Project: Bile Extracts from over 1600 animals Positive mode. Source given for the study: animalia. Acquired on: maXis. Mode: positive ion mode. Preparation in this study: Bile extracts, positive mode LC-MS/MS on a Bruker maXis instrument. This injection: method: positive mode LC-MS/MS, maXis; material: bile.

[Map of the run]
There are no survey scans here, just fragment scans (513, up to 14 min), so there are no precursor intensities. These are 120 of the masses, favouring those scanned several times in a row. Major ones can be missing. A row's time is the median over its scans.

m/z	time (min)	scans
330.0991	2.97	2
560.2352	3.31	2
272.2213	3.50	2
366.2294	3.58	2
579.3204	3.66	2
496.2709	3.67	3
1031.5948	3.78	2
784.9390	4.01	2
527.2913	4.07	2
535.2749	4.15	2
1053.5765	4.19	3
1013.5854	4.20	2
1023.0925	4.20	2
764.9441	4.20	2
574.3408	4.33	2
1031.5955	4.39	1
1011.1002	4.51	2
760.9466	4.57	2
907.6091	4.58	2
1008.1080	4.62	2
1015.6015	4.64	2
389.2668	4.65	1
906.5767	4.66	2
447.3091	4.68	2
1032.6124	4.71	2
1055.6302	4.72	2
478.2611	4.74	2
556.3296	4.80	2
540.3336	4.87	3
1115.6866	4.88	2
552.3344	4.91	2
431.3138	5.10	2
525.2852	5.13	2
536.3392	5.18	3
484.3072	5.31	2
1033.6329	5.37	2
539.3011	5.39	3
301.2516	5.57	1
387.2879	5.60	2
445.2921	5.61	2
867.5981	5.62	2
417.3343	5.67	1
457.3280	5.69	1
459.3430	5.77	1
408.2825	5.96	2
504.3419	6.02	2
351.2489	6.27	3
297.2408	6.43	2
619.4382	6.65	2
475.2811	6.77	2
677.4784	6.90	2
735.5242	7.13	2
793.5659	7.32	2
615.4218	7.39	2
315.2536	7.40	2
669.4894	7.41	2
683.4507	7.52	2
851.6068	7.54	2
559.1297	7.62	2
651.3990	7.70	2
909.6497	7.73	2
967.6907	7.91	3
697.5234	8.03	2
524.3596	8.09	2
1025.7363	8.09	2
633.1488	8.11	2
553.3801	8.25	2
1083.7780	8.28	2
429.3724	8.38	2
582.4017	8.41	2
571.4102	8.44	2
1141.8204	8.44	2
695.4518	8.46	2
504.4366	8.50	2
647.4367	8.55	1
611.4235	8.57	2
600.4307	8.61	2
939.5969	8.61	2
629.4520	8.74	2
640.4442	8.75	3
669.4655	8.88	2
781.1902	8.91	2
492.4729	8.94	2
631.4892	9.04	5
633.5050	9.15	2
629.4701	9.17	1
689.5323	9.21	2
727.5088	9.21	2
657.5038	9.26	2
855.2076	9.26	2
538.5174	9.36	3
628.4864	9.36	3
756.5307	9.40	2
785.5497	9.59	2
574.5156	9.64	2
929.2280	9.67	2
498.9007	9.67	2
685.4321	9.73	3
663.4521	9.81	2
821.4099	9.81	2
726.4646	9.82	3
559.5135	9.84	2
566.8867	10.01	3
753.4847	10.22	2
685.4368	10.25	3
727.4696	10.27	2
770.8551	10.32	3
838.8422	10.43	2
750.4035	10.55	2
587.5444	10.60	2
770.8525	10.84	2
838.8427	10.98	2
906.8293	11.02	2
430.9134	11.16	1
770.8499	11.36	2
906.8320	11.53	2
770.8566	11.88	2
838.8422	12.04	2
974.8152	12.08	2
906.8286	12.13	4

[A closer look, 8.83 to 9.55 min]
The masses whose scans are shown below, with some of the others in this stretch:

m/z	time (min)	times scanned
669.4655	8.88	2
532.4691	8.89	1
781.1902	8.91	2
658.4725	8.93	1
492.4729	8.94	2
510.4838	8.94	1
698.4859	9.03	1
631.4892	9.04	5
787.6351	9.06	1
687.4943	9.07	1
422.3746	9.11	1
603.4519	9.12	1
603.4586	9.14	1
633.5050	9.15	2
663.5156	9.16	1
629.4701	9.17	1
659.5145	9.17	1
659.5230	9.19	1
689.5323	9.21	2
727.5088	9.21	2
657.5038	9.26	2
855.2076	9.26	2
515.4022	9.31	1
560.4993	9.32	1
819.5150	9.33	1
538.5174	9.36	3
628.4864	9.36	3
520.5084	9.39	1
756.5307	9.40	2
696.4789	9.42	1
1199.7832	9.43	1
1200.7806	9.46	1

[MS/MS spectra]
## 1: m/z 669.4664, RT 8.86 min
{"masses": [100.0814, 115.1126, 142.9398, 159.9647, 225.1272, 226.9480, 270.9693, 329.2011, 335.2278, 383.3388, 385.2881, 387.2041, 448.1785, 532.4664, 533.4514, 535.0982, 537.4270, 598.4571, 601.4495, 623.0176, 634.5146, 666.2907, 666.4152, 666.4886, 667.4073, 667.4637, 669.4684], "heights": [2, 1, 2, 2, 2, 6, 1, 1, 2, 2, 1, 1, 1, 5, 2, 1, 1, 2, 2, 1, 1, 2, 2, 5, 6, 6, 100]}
Neutral losses: C5H8O4 to 537.4270. Fragments with one fitting formula: 115.1126 C7H15O+.

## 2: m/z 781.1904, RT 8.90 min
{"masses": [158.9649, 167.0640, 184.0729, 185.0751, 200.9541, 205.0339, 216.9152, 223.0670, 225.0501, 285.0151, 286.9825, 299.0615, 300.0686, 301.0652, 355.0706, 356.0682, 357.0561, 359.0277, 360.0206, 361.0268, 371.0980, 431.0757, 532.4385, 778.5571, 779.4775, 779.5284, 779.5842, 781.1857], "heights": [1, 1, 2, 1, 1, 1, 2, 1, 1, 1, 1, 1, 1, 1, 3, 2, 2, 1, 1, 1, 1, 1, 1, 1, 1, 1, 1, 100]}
Likely siloxane background ion. This scan alone may not settle the call. (p = 0.93)

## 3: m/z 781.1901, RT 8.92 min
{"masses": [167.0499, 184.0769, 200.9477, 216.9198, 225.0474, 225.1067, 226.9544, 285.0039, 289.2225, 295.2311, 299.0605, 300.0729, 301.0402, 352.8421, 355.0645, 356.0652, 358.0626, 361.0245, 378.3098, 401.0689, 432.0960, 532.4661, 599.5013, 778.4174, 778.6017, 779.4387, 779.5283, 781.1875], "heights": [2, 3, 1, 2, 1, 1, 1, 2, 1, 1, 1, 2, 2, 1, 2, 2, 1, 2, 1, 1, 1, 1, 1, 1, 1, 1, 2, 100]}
Likely siloxane background ion. This scan alone may not settle the call. (p = 0.93)

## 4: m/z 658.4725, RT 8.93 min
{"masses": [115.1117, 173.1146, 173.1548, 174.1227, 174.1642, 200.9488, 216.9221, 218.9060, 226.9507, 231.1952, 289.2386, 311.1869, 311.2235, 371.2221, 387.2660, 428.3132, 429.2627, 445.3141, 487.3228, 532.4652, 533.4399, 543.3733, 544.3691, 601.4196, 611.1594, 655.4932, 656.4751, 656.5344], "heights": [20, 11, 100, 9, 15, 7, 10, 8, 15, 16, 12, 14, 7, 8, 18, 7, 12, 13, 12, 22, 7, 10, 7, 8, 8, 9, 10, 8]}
Fragments with one fitting formula: 174.1227 C7H16N3O2+, 173.1548 C10H21O2+.

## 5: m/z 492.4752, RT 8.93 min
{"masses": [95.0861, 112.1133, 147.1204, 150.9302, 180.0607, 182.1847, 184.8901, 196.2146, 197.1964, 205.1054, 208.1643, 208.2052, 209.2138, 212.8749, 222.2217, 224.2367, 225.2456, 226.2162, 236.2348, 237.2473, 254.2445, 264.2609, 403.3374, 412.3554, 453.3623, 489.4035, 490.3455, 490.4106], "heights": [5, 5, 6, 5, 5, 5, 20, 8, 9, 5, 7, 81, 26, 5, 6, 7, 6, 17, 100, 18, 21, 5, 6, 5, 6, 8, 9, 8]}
Tentative composition C32H62NO2+.

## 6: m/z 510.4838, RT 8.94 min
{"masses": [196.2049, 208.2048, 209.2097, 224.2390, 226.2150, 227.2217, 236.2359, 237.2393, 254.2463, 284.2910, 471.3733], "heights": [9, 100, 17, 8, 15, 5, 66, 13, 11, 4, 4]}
Tentatively the lipid Cer 32:1;O2 (C32H63NO3, [M+H]+). (p = 0.56).
Fragment ions:
196.2049 C13H26N+
208.2048 C14H26N+
224.2390 C15H30N+
226.2150 C14H28NO+
236.2359 C16H30N+
254.2463 C16H32NO+

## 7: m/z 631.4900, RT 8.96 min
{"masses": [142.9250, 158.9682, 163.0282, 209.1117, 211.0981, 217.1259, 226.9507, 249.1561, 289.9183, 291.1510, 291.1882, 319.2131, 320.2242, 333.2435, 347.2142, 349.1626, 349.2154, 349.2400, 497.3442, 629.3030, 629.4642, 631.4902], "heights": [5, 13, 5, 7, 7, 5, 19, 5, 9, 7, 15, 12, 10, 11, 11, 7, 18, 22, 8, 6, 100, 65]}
Tentative composition C39H67O6+. This scan alone may not settle the call. Much of the strong signal is not assigned to this ion.

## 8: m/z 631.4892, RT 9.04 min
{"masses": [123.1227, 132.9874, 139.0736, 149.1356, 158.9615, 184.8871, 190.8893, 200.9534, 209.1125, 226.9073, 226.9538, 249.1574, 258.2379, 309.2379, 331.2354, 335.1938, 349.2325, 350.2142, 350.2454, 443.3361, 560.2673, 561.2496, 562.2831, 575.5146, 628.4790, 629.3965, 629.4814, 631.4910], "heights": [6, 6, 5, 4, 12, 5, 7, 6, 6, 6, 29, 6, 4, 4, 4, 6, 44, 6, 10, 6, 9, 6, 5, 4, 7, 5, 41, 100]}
Tentative composition C37H68NaO6+.

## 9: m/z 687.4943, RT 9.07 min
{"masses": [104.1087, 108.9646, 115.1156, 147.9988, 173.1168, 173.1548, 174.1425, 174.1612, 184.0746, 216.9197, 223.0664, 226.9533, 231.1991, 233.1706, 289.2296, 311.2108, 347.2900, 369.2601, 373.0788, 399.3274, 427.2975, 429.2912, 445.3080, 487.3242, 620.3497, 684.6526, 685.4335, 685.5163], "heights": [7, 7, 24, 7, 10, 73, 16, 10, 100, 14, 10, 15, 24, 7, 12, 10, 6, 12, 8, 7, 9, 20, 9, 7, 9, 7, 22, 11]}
Fragments with one fitting formula: 174.1612 C8H20N3O+, 173.1548 C10H21O2+.

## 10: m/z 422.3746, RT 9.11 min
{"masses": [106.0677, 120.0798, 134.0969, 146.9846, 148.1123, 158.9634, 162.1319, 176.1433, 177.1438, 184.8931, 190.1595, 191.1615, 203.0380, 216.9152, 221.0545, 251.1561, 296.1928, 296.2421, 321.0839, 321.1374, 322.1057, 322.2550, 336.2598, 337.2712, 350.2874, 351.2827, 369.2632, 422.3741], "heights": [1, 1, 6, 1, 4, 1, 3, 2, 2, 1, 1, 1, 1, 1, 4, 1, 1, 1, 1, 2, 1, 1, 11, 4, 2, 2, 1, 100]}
Fragments with one fitting formula: 148.1123 C10H14N+, 134.0969 C9H12N+.

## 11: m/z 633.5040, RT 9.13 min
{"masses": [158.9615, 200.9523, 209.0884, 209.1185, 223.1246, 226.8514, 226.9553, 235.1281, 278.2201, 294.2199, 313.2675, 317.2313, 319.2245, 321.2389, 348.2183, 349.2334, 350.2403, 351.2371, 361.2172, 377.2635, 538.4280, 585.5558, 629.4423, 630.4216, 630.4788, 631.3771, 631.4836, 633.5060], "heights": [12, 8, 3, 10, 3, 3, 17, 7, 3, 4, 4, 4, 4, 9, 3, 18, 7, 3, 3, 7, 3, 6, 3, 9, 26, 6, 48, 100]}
Tentative composition C39H69O6+. This scan alone may not settle the call.

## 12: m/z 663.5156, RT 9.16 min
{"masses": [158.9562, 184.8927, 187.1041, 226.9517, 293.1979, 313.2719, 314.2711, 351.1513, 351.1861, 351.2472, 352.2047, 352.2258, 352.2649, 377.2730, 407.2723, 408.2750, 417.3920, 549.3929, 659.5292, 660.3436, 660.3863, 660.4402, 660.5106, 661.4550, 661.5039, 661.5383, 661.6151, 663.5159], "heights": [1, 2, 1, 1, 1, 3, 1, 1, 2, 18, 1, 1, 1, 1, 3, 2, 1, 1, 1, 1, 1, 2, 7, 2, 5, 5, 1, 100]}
Tentative composition C38H72NaO7+. This scan alone may not settle the call.

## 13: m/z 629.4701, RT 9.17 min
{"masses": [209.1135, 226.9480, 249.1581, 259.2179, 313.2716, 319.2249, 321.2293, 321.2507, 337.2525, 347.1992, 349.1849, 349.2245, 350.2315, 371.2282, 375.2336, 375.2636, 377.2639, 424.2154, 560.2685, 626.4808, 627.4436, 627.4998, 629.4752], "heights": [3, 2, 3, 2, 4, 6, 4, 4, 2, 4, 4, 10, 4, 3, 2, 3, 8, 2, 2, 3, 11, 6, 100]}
Tentative composition C37H66NaO6+. This scan alone may not settle the call.

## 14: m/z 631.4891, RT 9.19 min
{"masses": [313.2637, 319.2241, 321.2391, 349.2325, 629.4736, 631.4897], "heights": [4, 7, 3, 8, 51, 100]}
Composition C37H68NaO6+; not identified further. This scan alone may not settle the call.

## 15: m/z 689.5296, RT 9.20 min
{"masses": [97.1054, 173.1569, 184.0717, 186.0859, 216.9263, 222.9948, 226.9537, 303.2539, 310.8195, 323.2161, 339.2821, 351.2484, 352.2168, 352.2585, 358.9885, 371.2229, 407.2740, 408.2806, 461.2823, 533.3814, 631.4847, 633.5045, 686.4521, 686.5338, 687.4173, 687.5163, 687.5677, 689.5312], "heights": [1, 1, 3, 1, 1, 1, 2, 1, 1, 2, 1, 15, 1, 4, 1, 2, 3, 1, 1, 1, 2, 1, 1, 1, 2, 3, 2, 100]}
Tentative composition C40H74NaO7+.
Fragment ions:
303.2539 C17H35O4+
351.2484 C19H36NaO4+
533.3814 C30H54NaO6+
633.5045 C37H70NaO6+
689.5312 C40H74NaO7+ precursor

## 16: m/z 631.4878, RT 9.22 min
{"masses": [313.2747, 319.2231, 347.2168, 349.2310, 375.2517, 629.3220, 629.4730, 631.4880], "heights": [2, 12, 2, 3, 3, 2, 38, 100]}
Composition C37H68NaO6+; not identified further.

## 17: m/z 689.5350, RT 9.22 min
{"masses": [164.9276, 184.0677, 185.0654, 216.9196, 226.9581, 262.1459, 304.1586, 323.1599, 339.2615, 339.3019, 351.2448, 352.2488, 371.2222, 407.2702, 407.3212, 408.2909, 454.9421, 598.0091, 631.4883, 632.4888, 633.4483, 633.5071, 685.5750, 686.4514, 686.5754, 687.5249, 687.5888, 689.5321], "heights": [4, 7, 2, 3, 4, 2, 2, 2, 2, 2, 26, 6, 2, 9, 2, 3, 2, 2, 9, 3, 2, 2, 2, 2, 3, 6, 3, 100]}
Tentative composition C40H74NaO7+. This scan alone may not settle the call.

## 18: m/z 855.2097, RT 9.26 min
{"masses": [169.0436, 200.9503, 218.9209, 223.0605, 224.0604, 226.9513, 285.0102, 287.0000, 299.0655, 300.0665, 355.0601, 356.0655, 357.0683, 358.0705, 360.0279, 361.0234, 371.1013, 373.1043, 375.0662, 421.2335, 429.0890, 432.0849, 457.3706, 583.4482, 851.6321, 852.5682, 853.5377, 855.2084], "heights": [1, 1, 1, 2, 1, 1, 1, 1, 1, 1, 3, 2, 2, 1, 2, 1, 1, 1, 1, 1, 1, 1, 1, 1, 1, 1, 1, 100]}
Tentative composition C42H40NaO18+. (p = 0.64).
Fragment ions:
223.0605 C11H11O5+
285.0102 C7H9O12+
287.0000 C8H8NaO10+
855.2084 C42H40NaO18+ precursor

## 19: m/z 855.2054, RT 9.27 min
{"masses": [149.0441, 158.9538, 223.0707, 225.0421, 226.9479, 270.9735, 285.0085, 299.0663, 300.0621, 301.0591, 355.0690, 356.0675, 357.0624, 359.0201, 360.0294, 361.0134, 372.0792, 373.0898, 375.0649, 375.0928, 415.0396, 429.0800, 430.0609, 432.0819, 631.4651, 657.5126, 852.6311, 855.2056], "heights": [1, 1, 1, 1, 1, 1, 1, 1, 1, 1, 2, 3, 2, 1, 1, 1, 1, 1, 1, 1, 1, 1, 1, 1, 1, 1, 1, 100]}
Tentative composition C42H40NaO18+. This scan alone may not settle the call. (p = 0.74).
Fragment ions:
149.0441 C5H9O5+
299.0663 C18H12NaO3+
355.0690 C15H15O10+
855.2056 C42H40NaO18+ precursor

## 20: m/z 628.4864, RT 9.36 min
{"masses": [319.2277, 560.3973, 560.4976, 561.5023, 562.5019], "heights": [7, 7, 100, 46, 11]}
Tentative composition C37H67NNaO5+. Another ion of the same compound would help confirm this. (p = 0.60).
Fragment ions:
319.2277 C20H31O3+

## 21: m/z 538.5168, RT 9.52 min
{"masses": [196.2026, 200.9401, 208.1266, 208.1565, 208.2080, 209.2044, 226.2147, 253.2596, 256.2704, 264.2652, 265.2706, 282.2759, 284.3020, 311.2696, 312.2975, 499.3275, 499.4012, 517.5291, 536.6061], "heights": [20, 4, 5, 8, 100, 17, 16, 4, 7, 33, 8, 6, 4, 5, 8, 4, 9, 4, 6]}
Composition C34H68NO3+; not identified further. This scan alone may not settle the call.

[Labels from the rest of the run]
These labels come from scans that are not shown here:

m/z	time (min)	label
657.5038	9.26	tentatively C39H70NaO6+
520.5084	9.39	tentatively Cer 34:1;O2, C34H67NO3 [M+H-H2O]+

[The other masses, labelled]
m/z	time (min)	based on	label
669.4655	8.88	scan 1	unassigned
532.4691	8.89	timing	probably [M+Na]+ of the molecule that gives 510.4838 (tentatively Cer 32:1;O2)
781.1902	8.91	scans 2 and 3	probably a siloxane background ion
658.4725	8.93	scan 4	unassigned
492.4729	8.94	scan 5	tentatively C32H62NO2+
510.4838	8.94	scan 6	tentatively Cer 32:1;O2, C32H63NO3 [M+H]+
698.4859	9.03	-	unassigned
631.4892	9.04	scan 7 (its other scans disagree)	tentatively C39H67O6+ (the spectrum may be mixed)
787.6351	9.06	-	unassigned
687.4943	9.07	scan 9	unassigned
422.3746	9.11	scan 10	unassigned
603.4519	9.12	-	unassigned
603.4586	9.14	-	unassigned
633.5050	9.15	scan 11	tentatively C39H69O6+
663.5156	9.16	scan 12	tentatively C38H72NaO7+
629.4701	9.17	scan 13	tentatively C37H66NaO6+
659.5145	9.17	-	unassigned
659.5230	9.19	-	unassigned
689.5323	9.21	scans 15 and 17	tentatively C40H74NaO7+
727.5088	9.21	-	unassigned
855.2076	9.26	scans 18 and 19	tentatively C42H40NaO18+
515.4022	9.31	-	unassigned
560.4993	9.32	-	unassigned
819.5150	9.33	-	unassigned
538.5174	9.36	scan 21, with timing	probably [M+H]+ of the molecule that gives 520.5084 (tentatively Cer 34:1;O2)
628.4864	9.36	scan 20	tentatively C37H67NNaO5+
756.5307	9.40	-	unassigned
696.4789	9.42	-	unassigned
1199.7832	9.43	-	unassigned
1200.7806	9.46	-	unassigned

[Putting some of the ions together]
- At 8.94 min, 2 masses probably come from one molecule, tentatively Cer 32:1;O2 (C32H63NO3): 510.4838 [M+H]+ and 532.4691 [M+Na]+.
- At 9.39 min, 2 masses probably come from one molecule, tentatively Cer 34:1;O2 (C34H67NO3): 520.5084 [M+H-H2O]+ and 538.5174 [M+H]+.